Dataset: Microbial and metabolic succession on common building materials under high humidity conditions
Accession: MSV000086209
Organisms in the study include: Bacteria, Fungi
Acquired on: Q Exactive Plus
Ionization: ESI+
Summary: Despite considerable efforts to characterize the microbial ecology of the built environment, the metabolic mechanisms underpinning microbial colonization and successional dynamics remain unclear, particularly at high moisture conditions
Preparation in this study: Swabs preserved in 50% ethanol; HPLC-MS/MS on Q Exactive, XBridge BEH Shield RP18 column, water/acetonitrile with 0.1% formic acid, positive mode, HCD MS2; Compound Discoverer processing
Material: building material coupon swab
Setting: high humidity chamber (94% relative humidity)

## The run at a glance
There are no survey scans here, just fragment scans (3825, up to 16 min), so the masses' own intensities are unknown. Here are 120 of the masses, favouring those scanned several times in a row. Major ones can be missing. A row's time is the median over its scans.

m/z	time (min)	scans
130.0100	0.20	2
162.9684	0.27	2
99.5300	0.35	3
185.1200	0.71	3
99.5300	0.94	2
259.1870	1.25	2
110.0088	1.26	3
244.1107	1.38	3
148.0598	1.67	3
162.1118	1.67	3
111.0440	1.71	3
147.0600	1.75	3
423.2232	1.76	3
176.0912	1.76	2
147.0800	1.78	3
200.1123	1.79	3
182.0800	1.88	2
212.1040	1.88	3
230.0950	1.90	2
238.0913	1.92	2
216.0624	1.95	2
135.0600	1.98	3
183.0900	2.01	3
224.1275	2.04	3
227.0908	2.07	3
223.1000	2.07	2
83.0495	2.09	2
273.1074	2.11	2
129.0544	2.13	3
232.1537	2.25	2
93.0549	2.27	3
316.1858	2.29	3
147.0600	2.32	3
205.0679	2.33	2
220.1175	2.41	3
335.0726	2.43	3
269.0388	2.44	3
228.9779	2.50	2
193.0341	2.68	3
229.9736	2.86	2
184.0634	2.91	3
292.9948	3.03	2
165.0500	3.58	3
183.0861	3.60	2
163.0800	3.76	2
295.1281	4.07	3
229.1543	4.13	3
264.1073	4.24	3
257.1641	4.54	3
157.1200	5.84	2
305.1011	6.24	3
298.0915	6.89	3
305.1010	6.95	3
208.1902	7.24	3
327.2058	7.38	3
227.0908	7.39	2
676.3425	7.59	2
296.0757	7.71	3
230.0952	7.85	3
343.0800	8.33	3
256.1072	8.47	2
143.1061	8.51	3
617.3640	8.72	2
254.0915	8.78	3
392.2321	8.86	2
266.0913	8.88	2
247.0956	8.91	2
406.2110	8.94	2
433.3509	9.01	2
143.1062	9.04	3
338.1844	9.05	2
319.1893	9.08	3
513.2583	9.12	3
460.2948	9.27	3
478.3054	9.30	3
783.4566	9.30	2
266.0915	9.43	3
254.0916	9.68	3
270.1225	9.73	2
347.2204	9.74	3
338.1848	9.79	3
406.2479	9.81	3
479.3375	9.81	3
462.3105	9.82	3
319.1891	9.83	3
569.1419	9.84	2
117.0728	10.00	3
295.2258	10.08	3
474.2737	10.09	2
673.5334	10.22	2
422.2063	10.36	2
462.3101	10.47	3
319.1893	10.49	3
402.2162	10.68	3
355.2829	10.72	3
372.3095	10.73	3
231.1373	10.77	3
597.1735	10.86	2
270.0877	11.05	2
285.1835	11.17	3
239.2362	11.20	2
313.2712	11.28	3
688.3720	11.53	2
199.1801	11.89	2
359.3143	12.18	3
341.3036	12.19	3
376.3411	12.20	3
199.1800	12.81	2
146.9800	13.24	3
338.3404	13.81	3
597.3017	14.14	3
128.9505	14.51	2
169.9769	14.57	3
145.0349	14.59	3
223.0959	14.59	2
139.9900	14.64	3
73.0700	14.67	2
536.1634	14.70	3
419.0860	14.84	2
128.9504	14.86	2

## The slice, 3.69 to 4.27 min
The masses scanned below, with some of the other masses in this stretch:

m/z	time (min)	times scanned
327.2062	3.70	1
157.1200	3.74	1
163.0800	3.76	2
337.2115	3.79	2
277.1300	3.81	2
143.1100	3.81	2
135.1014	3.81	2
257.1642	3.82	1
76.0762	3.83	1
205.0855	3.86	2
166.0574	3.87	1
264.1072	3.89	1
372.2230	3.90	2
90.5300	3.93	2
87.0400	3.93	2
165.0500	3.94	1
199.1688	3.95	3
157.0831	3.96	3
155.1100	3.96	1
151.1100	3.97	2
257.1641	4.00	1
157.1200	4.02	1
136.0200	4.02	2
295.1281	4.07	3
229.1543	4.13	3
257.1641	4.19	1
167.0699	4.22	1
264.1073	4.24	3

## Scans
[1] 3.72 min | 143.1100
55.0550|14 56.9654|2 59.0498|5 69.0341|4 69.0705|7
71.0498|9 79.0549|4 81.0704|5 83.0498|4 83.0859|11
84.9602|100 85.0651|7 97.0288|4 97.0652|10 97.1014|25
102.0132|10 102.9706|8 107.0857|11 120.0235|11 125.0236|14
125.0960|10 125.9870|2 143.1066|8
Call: No formula scored well. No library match.

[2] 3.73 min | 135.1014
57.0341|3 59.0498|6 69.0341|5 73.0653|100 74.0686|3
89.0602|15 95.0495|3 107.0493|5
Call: [M+H]+ of C6H14O3, probably 2-(2-Ethoxyethoxy)ethanol, CCOCCOCCO. Confidence 0.80.
Peak assignments: m/z 89.0602 C4H9O2+ loss of C2H6O; m/z 73.0653 C4H9O+ (piece *CCOCC); m/z 69.0341 C4H5O+; m/z 59.0498 C3H7O+ loss of C3H8O2
Chance of each structure for C6H14O3 [M+H]+: 2-(2-Ethoxyethoxy)ethanol, CCOCCOCCO 0.80; not listed 0.20

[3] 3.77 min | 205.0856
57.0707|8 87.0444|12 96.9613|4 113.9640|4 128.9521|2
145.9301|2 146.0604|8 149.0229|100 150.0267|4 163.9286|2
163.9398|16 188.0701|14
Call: The ion is C12H13O3+. This scan alone may not settle the call. Confidence 0.96.
Peak assignments: m/z 149.0229 C8H5O3+ loss of C4H8; m/z 87.0444 C4H7O2+ loss of C8H6O; m/z 57.0707 C4H9+ loss of C8H4O3
Chance of each structure for C12H14O4 [M+H-H2O]+: Diethyl phthalate, CCOC(=O)c1ccccc1C(=O)OCC 0.09; Monobutyl phthalate, CCCCOC(=O)c1ccccc1C(=O)O 0.09; not listed 0.82

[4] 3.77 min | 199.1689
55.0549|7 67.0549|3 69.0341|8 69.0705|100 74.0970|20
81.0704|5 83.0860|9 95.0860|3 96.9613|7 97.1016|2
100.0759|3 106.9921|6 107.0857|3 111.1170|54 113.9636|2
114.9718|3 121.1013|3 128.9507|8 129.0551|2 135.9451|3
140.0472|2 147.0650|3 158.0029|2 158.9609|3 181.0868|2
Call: C12H23O2+; most likely C12H22O2 as [M+H]+. No structure assigned. Confidence 0.89.
Peak assignments: m/z 111.1170 C8H15+ loss of C4H8O2; m/z 83.0860 C6H11+ loss of C6H12O2; m/z 81.0704 C6H9+ loss of C6H14O2; m/z 69.0705 C5H9+ loss of C7H14O2; m/z 69.0341 C4H5O+ loss of C8H18O; m/z 55.0549 C4H7+ loss of C8H16O2

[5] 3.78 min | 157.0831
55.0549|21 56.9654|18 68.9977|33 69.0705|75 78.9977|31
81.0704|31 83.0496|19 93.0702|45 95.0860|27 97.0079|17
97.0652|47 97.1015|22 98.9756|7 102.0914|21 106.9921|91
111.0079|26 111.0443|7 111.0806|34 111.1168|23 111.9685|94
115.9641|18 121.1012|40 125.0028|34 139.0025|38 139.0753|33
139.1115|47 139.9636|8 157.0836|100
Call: Ion formula probably C6H14NaO3+. This scan alone may not settle the call. Much of the strong signal is not assigned to this ion.

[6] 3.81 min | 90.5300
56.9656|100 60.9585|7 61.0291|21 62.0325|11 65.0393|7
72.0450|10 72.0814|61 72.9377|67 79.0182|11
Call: No formula scored well. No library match.

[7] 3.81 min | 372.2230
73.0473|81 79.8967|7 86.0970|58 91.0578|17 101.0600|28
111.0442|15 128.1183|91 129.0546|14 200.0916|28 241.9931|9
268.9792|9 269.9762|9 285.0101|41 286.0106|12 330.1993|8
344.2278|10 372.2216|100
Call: Fragments with one fitting formula: 129.0546 C6H9O3+, 128.1183 C6H14N3+, 111.0442 C6H7O2+, 101.0600 C5H9O2+, 86.0970 C5H12N+. Possible markers: 86.0970 (leucine or isoleucine immonium). No formula scored well. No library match.

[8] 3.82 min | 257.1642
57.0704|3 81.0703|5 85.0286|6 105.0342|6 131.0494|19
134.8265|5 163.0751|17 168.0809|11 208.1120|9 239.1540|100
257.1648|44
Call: Tentatively Chanoclavine-I, CNC1Cc2c[nH]c3cccc(c23)C1C=C(C)CO (C16H20N2O, [M+H]+). Confidence 0.51.
Peak assignments: m/z 257.1648 C16H21N2O+ (precursor); m/z 239.1540 C16H19N2+ loss of H2O; m/z 208.1120 C15H14N+; m/z 168.0809 C12H10N+ loss of C4H11NO; m/z 131.0494 C9H7O+ loss of C7H14N2; m/z 105.0342 C7H5O+ loss of C9H16N2; m/z 81.0703 C6H9+ loss of C10H12N2O
Chance of each structure for C16H20N2O [M+H]+: Chanoclavine-I, CNC1Cc2c[nH]c3cccc(c23)C1C=C(C)CO 0.51; CN1CC(C)(O)CC2c3cccc4[nH]cc(c34)CC21 0.22; Fumigaclavine B, CC1CN(C)C2Cc3c[nH]c4cccc(c34)C2C1O 0.12; not listed 0.15

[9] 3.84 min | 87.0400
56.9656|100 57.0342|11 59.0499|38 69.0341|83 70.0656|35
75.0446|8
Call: No formula scored well. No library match.

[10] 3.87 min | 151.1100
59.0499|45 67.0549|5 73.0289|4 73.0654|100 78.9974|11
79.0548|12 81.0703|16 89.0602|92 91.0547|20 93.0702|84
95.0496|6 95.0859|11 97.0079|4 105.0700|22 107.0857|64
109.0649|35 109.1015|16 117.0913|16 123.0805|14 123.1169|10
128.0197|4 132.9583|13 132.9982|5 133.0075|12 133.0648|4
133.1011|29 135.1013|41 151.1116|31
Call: The ion is C10H15O+. Confidence 0.92.
Peak assignments: m/z 151.1116 C10H15O+ (precursor); m/z 133.1011 C10H13+ loss of H2O; m/z 123.1169 C9H15+ loss of CO; m/z 123.0805 C8H11O+ loss of C2H4; m/z 109.1015 C8H13+ loss of C2H2O; m/z 109.0649 C7H9O+ loss of C3H6; m/z 107.0857 C8H11+ loss of C2H4O; m/z 105.0700 C8H9+ loss of C2H6O; m/z 95.0859 C7H11+ loss of C3H4O; m/z 95.0496 C6H7O+ loss of C4H8; m/z 93.0702 C7H9+ loss of C3H6O; m/z 91.0547 C7H7+ loss of C3H8O; m/z 81.0703 C6H9+ loss of C4H6O; m/z 79.0548 C6H7+ loss of C4H8O; m/z 73.0654 C4H9O+ loss of C6H6; m/z 67.0549 C5H7+ loss of C5H8O; m/z 59.0499 C3H7O+ loss of C7H8

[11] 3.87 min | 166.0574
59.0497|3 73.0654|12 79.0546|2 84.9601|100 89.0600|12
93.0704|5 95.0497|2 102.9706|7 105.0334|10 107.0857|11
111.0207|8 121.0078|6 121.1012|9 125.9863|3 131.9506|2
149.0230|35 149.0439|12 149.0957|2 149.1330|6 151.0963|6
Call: Ion formula probably C9H9O3+. What was isolated is the M+1 isotope of that ion.

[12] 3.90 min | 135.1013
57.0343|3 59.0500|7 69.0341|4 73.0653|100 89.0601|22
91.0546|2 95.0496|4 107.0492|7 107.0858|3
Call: [M+H]+ of C6H14O3, probably 2-(2-Ethoxyethoxy)ethanol, CCOCCOCCO. Confidence 0.80.
Peak assignments: m/z 89.0601 C4H9O2+ loss of C2H6O; m/z 73.0653 C4H9O+ (piece *CCOCC); m/z 59.0500 C3H7O+ loss of C3H8O2
Chance of each structure for C6H14O3 [M+H]+: 2-(2-Ethoxyethoxy)ethanol, CCOCCOCCO 0.80; not listed 0.20

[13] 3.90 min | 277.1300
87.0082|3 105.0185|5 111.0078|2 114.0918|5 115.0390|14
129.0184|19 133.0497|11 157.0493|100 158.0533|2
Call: Fragments with one fitting formula: 133.0497 C5H9O4+, 129.0184 C5H5O4+, 115.0390 C5H7O3+. No formula scored well. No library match.

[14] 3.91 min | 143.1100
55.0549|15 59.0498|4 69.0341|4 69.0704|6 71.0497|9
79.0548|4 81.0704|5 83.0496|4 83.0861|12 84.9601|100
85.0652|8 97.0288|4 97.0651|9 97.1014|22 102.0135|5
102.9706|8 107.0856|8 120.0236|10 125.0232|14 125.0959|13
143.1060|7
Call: No formula scored well. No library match.

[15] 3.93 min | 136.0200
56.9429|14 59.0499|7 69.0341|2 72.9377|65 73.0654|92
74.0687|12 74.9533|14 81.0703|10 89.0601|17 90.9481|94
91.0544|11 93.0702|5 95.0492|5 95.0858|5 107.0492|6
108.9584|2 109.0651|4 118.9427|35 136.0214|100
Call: No formula scored well. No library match.

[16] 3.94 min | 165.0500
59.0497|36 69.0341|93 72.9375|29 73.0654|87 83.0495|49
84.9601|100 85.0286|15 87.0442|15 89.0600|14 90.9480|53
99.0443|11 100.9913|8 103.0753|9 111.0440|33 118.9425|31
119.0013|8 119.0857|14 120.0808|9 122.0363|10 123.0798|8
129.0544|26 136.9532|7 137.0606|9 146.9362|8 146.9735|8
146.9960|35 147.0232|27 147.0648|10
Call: Fragments with one fitting formula: 129.0544 C6H9O3+, 99.0443 C5H7O2+, 87.0442 C4H7O2+. No formula scored well. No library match.

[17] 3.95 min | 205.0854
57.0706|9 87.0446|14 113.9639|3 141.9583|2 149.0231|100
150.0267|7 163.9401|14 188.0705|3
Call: The ion is C12H13O3+. This scan alone may not settle the call. Confidence 0.97.
Peak assignments: m/z 149.0231 C8H5O3+ loss of C4H8; m/z 87.0446 C4H7O2+ loss of C8H6O; m/z 57.0706 C4H9+ loss of C8H4O3

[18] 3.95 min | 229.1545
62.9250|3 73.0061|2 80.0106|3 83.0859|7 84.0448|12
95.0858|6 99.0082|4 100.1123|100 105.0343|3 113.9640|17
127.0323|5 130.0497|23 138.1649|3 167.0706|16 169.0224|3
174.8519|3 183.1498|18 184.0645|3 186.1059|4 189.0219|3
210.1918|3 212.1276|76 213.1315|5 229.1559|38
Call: C11H21N2O3+; most likely C11H20N2O3 as [M+H]+. No structure assigned. Confidence 0.96. Class: Carboxylic acids and derivatives.
Peak assignments: m/z 229.1559 C11H21N2O3+ (precursor); m/z 212.1276 C11H18NO3+ loss of NH3; m/z 183.1498 C10H19N2O+ loss of CH2O2; m/z 130.0497 C5H8NO3+ loss of C6H13N; m/z 100.1123 C6H14N+ loss of C5H7NO3; m/z 95.0858 C7H11+ loss of C4H10N2O3; m/z 84.0448 C4H6NO+ loss of C7H15NO2; m/z 83.0859 C6H11+ loss of C5H10N2O3
Chance of each structure for C11H20N2O3 [M+H]+: 2-amino-5-(cyclohexylamino)-5-oxopentanoic acid, NC(CCC(=O)NC1CCCCC1)C(=O)O 0.49; not listed 0.51

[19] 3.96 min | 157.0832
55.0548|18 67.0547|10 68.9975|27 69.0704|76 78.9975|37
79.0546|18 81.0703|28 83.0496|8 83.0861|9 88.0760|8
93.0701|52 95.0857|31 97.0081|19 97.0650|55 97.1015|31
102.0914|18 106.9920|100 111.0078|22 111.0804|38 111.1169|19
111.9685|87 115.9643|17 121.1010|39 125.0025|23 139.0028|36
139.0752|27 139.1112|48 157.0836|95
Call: Ion formula probably C6H14NaO3+. This scan alone may not settle the call. Much of the strong signal is not assigned to this ion.

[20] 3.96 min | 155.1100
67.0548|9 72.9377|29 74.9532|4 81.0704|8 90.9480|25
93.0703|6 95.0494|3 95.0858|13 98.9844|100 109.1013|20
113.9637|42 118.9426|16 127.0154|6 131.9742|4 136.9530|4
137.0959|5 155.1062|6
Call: No formula scored well. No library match.

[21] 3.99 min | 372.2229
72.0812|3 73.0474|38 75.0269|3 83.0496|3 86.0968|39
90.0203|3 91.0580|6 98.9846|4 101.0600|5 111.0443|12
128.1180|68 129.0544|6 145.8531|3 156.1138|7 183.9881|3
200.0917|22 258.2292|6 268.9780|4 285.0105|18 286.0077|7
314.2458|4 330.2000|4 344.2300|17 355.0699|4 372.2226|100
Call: Ion formula probably C16H30N5O5+. Confidence 0.61.
Peak assignments: m/z 372.2226 C16H30N5O5+ (precursor); m/z 344.2300 C15H30N5O4+ loss of CO; m/z 258.2292 C12H28N5O+ loss of C4H2O4; m/z 200.0917 C9H14NO4+ loss of C7H16N4O; m/z 156.1138 C7H14N3O+; m/z 129.0544 C6H9O3+; m/z 128.1180 C6H14N3+; m/z 111.0443 C6H7O2+; m/z 101.0600 C5H9O2+; m/z 86.0968 C5H12N+; m/z 83.0496 C5H7O+; m/z 72.0812 C4H10N+

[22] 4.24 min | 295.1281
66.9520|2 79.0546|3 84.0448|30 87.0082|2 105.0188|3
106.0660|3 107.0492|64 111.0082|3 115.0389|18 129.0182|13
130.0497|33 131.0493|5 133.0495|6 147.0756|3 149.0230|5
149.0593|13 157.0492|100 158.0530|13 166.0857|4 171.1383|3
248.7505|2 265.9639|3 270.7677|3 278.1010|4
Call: C14H19N2O5+; most likely C14H18N2O5 as [M+H]+. No structure assigned. Confidence 0.95.
Peak assignments: m/z 166.0857 C9H12NO2+ loss of C5H7NO3; m/z 157.0492 C7H9O4+ loss of C7H10N2O; m/z 149.0593 C9H9O2+ loss of C5H10N2O3; m/z 149.0230 C8H5O3+ loss of C6H14N2O2; m/z 133.0495 C5H9O4+ loss of C9H10N2O; m/z 131.0493 C9H7O+ loss of C5H12N2O4; m/z 130.0497 C5H8NO3+ loss of C9H11NO2; m/z 129.0182 C5H5O4+ loss of C9H14N2O; m/z 115.0389 C5H7O3+ loss of C9H12N2O2; m/z 107.0492 C7H7O+ loss of C7H12N2O4; m/z 84.0448 C4H6NO+
Chance of each structure for C14H18N2O5 [M+H]+: NC(CCC(=O)NC(CC(=O)O)c1ccccc1)C(=O)O 0.29; Glutamylphenylalanine, NC(CCC(=O)NC(Cc1ccccc1)C(=O)O)C(=O)O 0.06; not listed 0.65

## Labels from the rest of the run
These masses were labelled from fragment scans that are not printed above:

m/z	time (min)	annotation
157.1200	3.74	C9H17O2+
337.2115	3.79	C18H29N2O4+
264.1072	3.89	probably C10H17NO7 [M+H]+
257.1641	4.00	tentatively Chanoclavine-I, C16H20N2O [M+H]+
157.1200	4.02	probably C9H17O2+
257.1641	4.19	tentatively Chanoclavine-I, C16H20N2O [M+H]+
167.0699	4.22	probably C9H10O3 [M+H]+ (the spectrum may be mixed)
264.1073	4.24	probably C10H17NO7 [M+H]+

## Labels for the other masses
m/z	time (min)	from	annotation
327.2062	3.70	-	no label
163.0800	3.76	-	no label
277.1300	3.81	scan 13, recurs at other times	no label (perhaps background, or a peak's tail)
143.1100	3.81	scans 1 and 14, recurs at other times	no label (perhaps background, or a peak's tail)
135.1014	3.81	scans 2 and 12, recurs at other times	likely 2-(2-Ethoxyethoxy)ethanol, C6H14O3 [M+H]+, usually a lab contaminant (perhaps background, or a peak's tail)
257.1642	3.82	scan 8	tentatively Chanoclavine-I, C16H20N2O [M+H]+
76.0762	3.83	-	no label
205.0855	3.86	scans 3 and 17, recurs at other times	probably C12H13O3+ (perhaps background, or a peak's tail)
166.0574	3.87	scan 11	perhaps an isotope peak of C9H9O3+
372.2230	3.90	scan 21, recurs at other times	tentatively C16H30N5O5+ (perhaps background, or a peak's tail)
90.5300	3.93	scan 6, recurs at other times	no label (perhaps background, or a peak's tail)
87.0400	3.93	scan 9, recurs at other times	no label (perhaps background, or a peak's tail)
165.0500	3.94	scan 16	no label
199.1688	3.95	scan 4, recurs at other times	probably C12H22O2 [M+H]+ (perhaps background, or a peak's tail)
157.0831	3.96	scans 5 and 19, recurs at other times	tentatively C6H14NaO3+ (the spectrum may be mixed) (perhaps background, or a peak's tail)
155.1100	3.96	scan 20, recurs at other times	no label (perhaps background, or a peak's tail)
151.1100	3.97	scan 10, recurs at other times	C10H15O+ (perhaps background, or a peak's tail)
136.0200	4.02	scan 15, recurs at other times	no label (perhaps background, or a peak's tail)
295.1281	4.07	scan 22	probably C14H18N2O5 [M+H]+
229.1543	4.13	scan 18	probably C11H20N2O3 [M+H]+